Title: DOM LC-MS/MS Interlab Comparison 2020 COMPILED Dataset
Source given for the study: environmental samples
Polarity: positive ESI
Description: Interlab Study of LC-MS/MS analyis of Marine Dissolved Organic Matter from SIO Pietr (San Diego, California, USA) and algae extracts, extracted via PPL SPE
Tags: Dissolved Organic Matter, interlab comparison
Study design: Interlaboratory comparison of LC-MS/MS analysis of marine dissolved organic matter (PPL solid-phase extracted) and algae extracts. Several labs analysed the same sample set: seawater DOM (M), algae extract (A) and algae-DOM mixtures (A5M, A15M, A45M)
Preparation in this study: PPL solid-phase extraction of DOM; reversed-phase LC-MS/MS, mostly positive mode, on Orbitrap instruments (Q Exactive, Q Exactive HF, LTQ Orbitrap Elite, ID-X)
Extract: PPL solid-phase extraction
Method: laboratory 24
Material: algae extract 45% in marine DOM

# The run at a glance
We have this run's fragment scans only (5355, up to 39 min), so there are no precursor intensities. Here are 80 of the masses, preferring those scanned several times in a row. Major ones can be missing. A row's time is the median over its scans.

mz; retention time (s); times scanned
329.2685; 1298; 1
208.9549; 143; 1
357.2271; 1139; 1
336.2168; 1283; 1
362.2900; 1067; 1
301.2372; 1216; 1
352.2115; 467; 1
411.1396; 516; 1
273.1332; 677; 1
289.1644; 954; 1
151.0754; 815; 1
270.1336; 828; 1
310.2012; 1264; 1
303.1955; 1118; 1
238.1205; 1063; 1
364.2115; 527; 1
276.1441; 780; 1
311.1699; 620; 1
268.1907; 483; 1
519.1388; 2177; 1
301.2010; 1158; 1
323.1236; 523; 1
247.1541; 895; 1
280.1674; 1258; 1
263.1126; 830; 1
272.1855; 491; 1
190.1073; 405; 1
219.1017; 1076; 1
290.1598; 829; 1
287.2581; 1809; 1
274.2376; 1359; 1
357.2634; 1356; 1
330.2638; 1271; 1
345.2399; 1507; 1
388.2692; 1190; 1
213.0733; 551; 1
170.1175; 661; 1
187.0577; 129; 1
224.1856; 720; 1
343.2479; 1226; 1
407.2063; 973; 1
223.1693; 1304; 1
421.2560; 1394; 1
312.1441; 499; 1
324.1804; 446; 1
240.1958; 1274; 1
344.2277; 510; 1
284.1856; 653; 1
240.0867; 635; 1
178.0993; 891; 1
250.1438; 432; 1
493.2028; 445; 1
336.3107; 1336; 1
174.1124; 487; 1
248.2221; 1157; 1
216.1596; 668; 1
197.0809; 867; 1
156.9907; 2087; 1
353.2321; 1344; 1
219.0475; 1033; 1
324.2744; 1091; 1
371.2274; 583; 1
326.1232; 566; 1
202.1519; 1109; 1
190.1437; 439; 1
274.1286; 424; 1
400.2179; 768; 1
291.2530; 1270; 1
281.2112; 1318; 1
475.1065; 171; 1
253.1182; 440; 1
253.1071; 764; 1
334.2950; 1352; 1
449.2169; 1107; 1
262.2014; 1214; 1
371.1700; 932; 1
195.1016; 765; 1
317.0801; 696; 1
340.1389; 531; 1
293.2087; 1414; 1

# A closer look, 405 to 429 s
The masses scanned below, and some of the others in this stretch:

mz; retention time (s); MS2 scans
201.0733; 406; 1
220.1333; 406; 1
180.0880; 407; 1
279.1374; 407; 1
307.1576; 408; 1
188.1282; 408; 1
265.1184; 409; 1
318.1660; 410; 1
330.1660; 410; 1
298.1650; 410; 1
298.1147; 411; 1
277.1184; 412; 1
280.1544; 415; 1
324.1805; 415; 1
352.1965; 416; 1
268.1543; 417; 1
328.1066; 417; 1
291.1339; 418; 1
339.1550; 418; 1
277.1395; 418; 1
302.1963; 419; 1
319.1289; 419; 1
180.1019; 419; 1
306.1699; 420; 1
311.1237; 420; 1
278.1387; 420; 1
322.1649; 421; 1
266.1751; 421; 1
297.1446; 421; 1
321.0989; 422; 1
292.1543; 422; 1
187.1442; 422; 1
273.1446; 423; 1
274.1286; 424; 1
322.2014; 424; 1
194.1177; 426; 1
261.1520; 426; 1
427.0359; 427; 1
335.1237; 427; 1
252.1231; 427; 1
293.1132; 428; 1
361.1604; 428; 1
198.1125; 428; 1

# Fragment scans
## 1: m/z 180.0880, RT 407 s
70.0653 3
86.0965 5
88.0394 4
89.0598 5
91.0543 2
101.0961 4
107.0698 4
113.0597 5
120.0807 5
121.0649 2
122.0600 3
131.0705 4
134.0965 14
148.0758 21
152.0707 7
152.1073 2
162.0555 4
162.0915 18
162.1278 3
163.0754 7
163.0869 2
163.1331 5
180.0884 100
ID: Ion formula probably C7H10N5O+. This spectrum alone may not be enough to confirm it.

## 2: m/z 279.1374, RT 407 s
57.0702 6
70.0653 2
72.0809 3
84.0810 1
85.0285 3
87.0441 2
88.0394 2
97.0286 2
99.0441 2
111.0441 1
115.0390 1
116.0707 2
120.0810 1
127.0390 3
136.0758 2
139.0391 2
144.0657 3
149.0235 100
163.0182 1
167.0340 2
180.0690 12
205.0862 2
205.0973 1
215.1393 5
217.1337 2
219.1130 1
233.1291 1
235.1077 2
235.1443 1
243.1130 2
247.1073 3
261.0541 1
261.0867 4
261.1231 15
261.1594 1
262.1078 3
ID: Tentative formulas, best first: C11H23N2O4S+ 0.86. Top candidate: [M+H]+ of C11H22N2O4S. Under C11H23N2O4S+: assigned ions: 215.1393 C10H19N2O3+, 180.0690 C6H14NO3S+, 149.0235 C8H5O3+, 57.0702 C4H9+.

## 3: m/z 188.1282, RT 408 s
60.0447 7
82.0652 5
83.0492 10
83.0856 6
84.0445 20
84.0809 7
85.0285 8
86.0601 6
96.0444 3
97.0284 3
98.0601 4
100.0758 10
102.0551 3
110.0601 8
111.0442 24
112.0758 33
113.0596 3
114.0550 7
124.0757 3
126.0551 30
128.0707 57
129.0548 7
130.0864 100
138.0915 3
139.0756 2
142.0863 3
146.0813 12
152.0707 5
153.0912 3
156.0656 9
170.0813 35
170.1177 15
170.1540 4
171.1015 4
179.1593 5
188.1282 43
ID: Likely formula C9H17NO3 ([M+H]+, ion C9H18NO3+). (p = 0.81).
Ranked candidates for C9H17NO3 [M+H]+:
- CC(=O)CC(C)NCCCC(=O)O: 0.36
- CC(=O)CC(C)NC(C)(C)C(=O)O: 0.11
- something else: 0.53
Assigned peaks:
- 60.0447 C2H6NO+
- 82.0652 C5H8N+
- 83.0492 C5H7O+
- 83.0856 C6H11+
- 84.0445 C4H6NO+
- 84.0809 C5H10N+
- 85.0285 C4H5O2+
- 86.0601 C4H8NO+
- 100.0758 C5H10NO+
- 110.0601 C6H8NO+
- 111.0442 C6H7O2+
- 112.0758 C6H10NO+
- 114.0550 C5H8NO2+
- 126.0551 C6H8NO2+
- 128.0707 C6H10NO2+
- 129.0548 C6H9O3+
- 130.0864 C6H12NO2+
- 146.0813 C6H12NO3+
- 170.1177 C9H16NO2+
- 171.1015 C9H15O3+
- 188.1282 precursor

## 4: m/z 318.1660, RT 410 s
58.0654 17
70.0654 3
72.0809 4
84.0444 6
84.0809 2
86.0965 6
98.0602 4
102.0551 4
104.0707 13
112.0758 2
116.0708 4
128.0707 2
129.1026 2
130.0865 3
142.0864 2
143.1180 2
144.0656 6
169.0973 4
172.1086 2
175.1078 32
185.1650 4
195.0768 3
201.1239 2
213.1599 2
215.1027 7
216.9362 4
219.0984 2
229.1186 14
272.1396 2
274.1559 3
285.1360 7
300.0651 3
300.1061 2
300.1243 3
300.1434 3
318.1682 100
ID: Tentative formulas, best first: C13H24N3O6+ 0.41. By mass alone: 172.1086 C7H14N3O2+, 169.0973 C8H13N2O2+, 144.0656 C6H10NO3+, 143.1180 C7H15N2O+, 142.0864 C7H12NO2+, 130.0865 C6H12NO2+, 129.1026 C6H13N2O+, 128.0707 C6H10NO2+, 116.0708 C5H10NO2+, 112.0758 C6H10NO+, 104.0707 C4H10NO2+, 102.0551 C4H8NO2+, 98.0602 C5H8NO+, 86.0965 C5H12N+, 84.0809 C5H10N+, 84.0444 C4H6NO+, 72.0809 C4H10N+, 70.0654 C4H8N+, 58.0654 C3H8N+. Commonly read as 86.0965 (leucine or isoleucine immonium), 84.0444 (glutamate or glutamine fragment), though other structures fit.

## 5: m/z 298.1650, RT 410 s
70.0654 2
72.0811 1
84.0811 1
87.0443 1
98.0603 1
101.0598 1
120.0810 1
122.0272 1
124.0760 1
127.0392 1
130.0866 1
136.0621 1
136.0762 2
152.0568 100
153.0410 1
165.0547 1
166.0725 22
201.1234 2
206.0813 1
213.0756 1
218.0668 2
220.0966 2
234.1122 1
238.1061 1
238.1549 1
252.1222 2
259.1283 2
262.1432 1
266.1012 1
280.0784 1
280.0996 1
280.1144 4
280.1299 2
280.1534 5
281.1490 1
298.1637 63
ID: Ion formula probably C15H24NO5+. Another ion of the same compound would help confirm this.

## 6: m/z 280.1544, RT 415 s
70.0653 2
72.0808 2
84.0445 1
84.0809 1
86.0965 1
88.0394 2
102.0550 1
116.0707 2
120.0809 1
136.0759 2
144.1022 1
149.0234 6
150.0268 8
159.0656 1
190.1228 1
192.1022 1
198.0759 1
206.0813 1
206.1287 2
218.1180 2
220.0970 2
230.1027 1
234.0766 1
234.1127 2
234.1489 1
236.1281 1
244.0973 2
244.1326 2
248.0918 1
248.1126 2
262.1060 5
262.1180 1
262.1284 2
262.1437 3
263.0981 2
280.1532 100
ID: Ion formula probably C15H22NO4+. (p = 0.80).
Assigned peaks:
- 70.0653 C4H8N+
- 72.0808 C4H10N+
- 84.0445 C4H6NO+
- 84.0809 C5H10N+
- 86.0965 C5H12N+
- 88.0394 C3H6NO2+
- 102.0550 C4H8NO2+
- 116.0707 C5H10NO2+
- 120.0809 C8H10N+
- 136.0759 C8H10NO+
- 144.1022 C7H14NO2+
- 149.0234 C8H5O3+
- 159.0656 C7H11O4+
- 190.1228 C12H16NO+
- 192.1022 C11H14NO2+
- 198.0759 C9H12NO4+
- 206.0813 C11H12NO3+
- 218.1180 C13H16NO2+
- 220.0970 C12H14NO3+
- 234.1127 C13H16NO3+
- 234.1489 C14H20NO2+
- 236.1281 C13H18NO3+
- 244.1326 C15H18NO2+
- 262.1437 C15H20NO3+
- 280.1532 precursor

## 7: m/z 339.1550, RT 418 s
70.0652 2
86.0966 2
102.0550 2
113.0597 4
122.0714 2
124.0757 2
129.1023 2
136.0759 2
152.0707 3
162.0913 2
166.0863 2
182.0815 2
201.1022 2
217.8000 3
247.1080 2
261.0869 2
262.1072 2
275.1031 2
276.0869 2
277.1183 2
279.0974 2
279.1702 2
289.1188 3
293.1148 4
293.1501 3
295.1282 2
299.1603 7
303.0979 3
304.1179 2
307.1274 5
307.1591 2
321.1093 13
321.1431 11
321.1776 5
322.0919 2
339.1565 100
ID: Ion formula probably C16H23N2O6+. (p = 0.65).
Assigned peaks:
- 70.0652 C4H8N+
- 86.0966 C5H12N+
- 102.0550 C4H8NO2+
- 113.0597 C6H9O2+
- 124.0757 C7H10NO+
- 129.1023 C6H13N2O+
- 136.0759 C8H10NO+
- 152.0707 C8H10NO2+
- 162.0913 C10H12NO+
- 166.0863 C9H12NO2+
- 182.0815 C9H12NO3+
- 201.1022 C12H13N2O+
- 247.1080 C13H15N2O3+
- 261.0869 C13H13N2O4+
- 262.1072 C14H16NO4+
- 275.1031 C14H15N2O4+
- 276.0869 C14H14NO5+
- 277.1183 C14H17N2O4+
- 279.0974 C13H15N2O5+
- 289.1188 C15H17N2O4+
- 293.1501 C15H21N2O4+
- 295.1282 C14H19N2O5+
- 304.1179 C16H18NO5+
- 339.1565 precursor

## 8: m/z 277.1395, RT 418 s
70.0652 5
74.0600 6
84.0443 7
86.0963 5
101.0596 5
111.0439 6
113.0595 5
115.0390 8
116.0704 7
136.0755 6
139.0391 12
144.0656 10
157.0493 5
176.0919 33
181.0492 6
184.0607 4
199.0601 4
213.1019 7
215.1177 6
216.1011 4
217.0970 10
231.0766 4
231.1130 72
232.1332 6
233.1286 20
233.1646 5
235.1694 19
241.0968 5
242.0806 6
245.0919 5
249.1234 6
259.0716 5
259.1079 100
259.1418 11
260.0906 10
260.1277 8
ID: Ion formula probably C11H21N2O6+. Another ion of the same compound would help confirm this.

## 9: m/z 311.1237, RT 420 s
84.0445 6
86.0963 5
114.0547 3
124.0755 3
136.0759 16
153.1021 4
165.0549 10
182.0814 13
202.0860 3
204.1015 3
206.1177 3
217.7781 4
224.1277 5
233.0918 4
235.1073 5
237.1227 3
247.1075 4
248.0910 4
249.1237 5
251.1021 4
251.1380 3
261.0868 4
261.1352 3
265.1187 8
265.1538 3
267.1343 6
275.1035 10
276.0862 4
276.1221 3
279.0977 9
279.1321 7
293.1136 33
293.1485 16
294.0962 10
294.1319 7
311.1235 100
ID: Likely formula C14H18N2O6 ([M+H]+, ion C14H19N2O6+). (p = 0.82). Likely class: Carboxylic acids and derivatives. A better scan would help confirm this.
Assigned peaks:
- 84.0445 C4H6NO+
- 86.0963 C5H12N+
- 114.0547 C5H8NO2+
- 124.0755 C7H10NO+
- 136.0759 C8H10NO+
- 153.1021 C8H13N2O+
- 165.0549 C9H9O3+
- 182.0814 C9H12NO3+
- 202.0860 C12H12NO2+
- 204.1015 C12H14NO2+
- 206.1177 C12H16NO2+
- 224.1277 C12H18NO3+
- 233.0918 C12H13N2O3+
- 235.1073 C12H15N2O3+
- 237.1227 C12H17N2O3+
- 247.1075 C13H15N2O3+
- 248.0910 C13H14NO4+
- 249.1237 C13H17N2O3+
- 251.1021 C12H15N2O4+
- 261.0868 C13H13N2O4+
- 265.1187 C13H17N2O4+
- 267.1343 C13H19N2O4+
- 275.1035 C14H15N2O4+
- 276.0862 C14H14NO5+
- 279.0977 C13H15N2O5+
- 293.1136 C14H17N2O5+
- 311.1235 precursor

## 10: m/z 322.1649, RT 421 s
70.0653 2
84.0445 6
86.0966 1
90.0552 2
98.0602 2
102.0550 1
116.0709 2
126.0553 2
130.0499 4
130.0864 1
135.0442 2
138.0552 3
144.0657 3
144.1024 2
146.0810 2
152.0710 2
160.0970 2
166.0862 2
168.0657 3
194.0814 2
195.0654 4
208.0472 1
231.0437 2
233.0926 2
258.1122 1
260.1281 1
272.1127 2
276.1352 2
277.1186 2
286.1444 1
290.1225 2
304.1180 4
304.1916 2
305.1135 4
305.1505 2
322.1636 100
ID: Ion formula probably C17H24NO5+. (p = 0.57).
Assigned peaks:
- 70.0653 C4H8N+
- 84.0445 C4H6NO+
- 86.0966 C5H12N+
- 90.0552 C3H8NO2+
- 98.0602 C5H8NO+
- 102.0550 C4H8NO2+
- 116.0709 C5H10NO2+
- 126.0553 C6H8NO2+
- 130.0499 C5H8NO3+
- 130.0864 C6H12NO2+
- 135.0442 C8H7O2+
- 138.0552 C7H8NO2+
- 144.0657 C6H10NO3+
- 144.1024 C7H14NO2+
- 146.0810 C6H12NO3+
- 152.0710 C8H10NO2+
- 160.0970 C7H14NO3+
- 166.0862 C9H12NO2+
- 168.0657 C8H10NO3+
- 194.0814 C10H12NO3+
- 195.0654 C10H11O4+
- 258.1122 C15H16NO3+
- 260.1281 C15H18NO3+
- 276.1352 C16H20O4+•
- 286.1444 C17H20NO3+
- 322.1636 precursor

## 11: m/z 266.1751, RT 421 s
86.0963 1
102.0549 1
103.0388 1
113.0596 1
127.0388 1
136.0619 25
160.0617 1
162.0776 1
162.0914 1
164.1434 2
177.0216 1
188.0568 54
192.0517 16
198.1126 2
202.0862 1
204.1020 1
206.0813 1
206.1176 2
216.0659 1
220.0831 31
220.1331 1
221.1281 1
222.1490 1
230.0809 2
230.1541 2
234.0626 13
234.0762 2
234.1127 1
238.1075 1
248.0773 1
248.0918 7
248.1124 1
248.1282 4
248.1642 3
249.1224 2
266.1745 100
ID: Ion formula probably C15H24NO3+. A better scan would help confirm this.

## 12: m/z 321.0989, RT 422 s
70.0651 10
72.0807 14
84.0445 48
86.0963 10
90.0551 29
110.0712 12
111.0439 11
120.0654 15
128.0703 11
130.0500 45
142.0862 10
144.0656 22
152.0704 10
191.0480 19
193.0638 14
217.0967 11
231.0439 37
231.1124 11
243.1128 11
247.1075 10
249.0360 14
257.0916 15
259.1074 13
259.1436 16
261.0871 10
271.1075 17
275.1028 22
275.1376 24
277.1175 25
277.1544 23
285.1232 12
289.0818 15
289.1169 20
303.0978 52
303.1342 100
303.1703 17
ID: Mass differences fit HCl to 285.1232. By mass alone: 152.0704 C8H10NO2+, 142.0862 C7H12NO2+, 130.0500 C5H8NO3+, 128.0703 C6H10NO2+, 120.0654 C4H10NO3+, 111.0439 C6H7O2+, 110.0712 C5H8N3+, 90.0551 C3H8NO2+, 86.0963 C5H12N+, 84.0445 C4H6NO+, 72.0807 C4H10N+, 70.0651 C4H8N+. Commonly read as 84.0445 (glutamate or glutamine fragment), though other structures fit.

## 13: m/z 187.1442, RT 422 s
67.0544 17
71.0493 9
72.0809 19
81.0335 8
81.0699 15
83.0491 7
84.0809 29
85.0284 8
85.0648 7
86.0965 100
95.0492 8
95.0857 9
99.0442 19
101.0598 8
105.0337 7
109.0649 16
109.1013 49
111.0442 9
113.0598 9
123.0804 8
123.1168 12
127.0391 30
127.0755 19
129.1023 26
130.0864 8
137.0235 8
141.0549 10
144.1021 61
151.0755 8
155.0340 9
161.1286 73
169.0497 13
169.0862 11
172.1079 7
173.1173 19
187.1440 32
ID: Likely formula C9H18N2O2 ([M+H]+, ion C9H19N2O2+). (p = 0.87).
Assigned peaks:
- 67.0544 C5H7+
- 71.0493 C4H7O+
- 72.0809 C4H10N+
- 81.0335 C5H5O+
- 81.0699 C6H9+
- 83.0491 C5H7O+
- 84.0809 C5H10N+
- 85.0284 C4H5O2+
- 85.0648 C5H9O+
- 86.0965 C5H12N+
- 95.0492 C6H7O+
- 95.0857 C7H11+
- 99.0442 C5H7O2+
- 101.0598 C5H9O2+
- 109.0649 C7H9O+
- 109.1013 C8H13+
- 113.0598 C6H9O2+
- 123.0804 C8H11O+
- 127.0755 C7H11O2+
- 129.1023 C6H13N2O+
- 130.0864 C6H12NO2+
- 144.1021 C7H14NO2+
- 161.1286 C7H17N2O2+
- 187.1440 precursor

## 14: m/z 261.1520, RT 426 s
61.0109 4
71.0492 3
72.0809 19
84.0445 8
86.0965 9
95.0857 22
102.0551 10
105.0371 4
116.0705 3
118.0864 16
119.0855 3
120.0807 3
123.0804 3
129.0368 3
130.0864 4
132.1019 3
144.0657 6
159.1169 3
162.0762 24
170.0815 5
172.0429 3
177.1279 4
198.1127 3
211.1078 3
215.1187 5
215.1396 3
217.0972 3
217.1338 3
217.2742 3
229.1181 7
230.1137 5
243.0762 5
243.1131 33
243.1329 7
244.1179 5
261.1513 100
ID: By mass alone: 132.1019 C6H14NO2+, 118.0864 C5H12NO2+, 95.0857 C7H11+, 72.0809 C4H10N+, 71.0492 C4H7O+.

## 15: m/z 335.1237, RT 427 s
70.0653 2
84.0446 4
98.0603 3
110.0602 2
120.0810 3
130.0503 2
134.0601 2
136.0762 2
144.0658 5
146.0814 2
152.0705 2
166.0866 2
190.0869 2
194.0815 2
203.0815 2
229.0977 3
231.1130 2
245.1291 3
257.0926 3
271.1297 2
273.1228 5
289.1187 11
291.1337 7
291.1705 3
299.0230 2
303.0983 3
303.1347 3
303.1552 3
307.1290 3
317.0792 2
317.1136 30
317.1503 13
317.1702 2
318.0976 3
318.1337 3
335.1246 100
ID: Ion formula probably C16H19N2O6+. Another ion of the same compound would help confirm this. (p = 0.74).
Assigned peaks:
- 70.0653 C4H8N+
- 84.0446 C4H6NO+
- 98.0603 C5H8NO+
- 110.0602 C6H8NO+
- 120.0810 C8H10N+
- 130.0503 C5H8NO3+
- 134.0601 C8H8NO+
- 136.0762 C8H10NO+
- 144.0658 C6H10NO3+
- 146.0814 C6H12NO3+
- 152.0705 C8H10NO2+
- 166.0866 C9H12NO2+
- 190.0869 C11H12NO2+
- 194.0815 C10H12NO3+
- 203.0815 C11H11N2O2+
- 229.0977 C13H13N2O2+
- 231.1130 C13H15N2O2+
- 245.1291 C14H17N2O2+
- 257.0926 C14H13N2O3+
- 273.1228 C15H17N2O3+
- 289.1187 C15H17N2O4+
- 291.1337 C15H19N2O4+
- 303.0983 C15H15N2O5+
- 307.1290 C15H19N2O5+
- 317.1136 C16H17N2O5+
- 318.0976 C16H16NO6+
- 335.1246 precursor

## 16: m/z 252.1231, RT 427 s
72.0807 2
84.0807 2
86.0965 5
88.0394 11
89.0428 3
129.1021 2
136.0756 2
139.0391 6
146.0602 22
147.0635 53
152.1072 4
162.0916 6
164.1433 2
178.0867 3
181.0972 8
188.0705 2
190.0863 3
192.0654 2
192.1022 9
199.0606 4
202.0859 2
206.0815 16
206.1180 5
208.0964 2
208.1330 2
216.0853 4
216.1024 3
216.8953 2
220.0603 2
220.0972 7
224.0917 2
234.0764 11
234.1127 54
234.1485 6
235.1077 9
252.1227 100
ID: Likely formula C13H17NO4 ([M+H]+, ion C13H18NO4+). (p = 0.88).
Assigned peaks:
- 86.0965 C5H12N+
- 88.0394 C3H6NO2+
- 139.0391 C7H7O3+
- 146.0602 C9H8NO+
- 152.1072 C9H14NO+
- 162.0916 C10H12NO+
- 178.0867 C10H12NO2+
- 188.0705 C11H10NO2+
- 190.0863 C11H12NO2+
- 192.0654 C10H10NO3+
- 192.1022 C11H14NO2+
- 206.0815 C11H12NO3+
- 206.1180 C12H16NO2+
- 208.1330 C12H18NO2+
- 216.1024 C13H14NO2+
- 220.0972 C12H14NO3+
- 224.0917 C11H14NO4+
- 234.1127 C13H16NO3+
- 252.1227 precursor

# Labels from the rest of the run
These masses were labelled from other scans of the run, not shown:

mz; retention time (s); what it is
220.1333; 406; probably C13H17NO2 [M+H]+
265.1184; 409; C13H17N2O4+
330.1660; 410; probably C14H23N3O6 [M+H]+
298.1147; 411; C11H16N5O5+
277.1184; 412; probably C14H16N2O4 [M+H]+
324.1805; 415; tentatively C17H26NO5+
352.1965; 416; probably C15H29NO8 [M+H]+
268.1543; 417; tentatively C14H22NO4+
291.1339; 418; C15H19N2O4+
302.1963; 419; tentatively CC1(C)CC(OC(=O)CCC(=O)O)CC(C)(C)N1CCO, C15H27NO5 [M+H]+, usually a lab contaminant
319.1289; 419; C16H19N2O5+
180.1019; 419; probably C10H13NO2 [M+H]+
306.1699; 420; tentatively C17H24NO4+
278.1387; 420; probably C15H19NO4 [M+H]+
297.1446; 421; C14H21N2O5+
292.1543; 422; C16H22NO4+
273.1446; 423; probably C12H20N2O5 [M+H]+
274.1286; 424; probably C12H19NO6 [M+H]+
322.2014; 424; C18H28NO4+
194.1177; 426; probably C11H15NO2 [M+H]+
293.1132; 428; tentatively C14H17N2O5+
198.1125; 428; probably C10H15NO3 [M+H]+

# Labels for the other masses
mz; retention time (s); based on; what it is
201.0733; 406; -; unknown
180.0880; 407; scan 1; tentatively C7H10N5O+
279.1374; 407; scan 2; unknown
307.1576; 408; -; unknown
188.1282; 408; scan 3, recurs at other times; probably C9H17NO3 [M+H]+ (perhaps background, or a peak's tail)
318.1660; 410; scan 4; unknown
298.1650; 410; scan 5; tentatively C15H24NO5+
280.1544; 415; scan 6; tentatively C15H22NO4+
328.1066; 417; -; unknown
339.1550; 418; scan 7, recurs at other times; tentatively C16H23N2O6+ (perhaps background, or a peak's tail)
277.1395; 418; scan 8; tentatively C11H21N2O6+
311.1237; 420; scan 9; probably C14H18N2O6 [M+H]+
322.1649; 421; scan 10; tentatively C17H24NO5+
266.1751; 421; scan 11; tentatively C15H24NO3+
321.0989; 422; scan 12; unknown
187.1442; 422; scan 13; probably C9H18N2O2 [M+H]+
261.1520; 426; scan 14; unknown
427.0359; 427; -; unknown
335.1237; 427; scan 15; tentatively C16H19N2O6+
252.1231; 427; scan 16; probably C13H17NO4 [M+H]+
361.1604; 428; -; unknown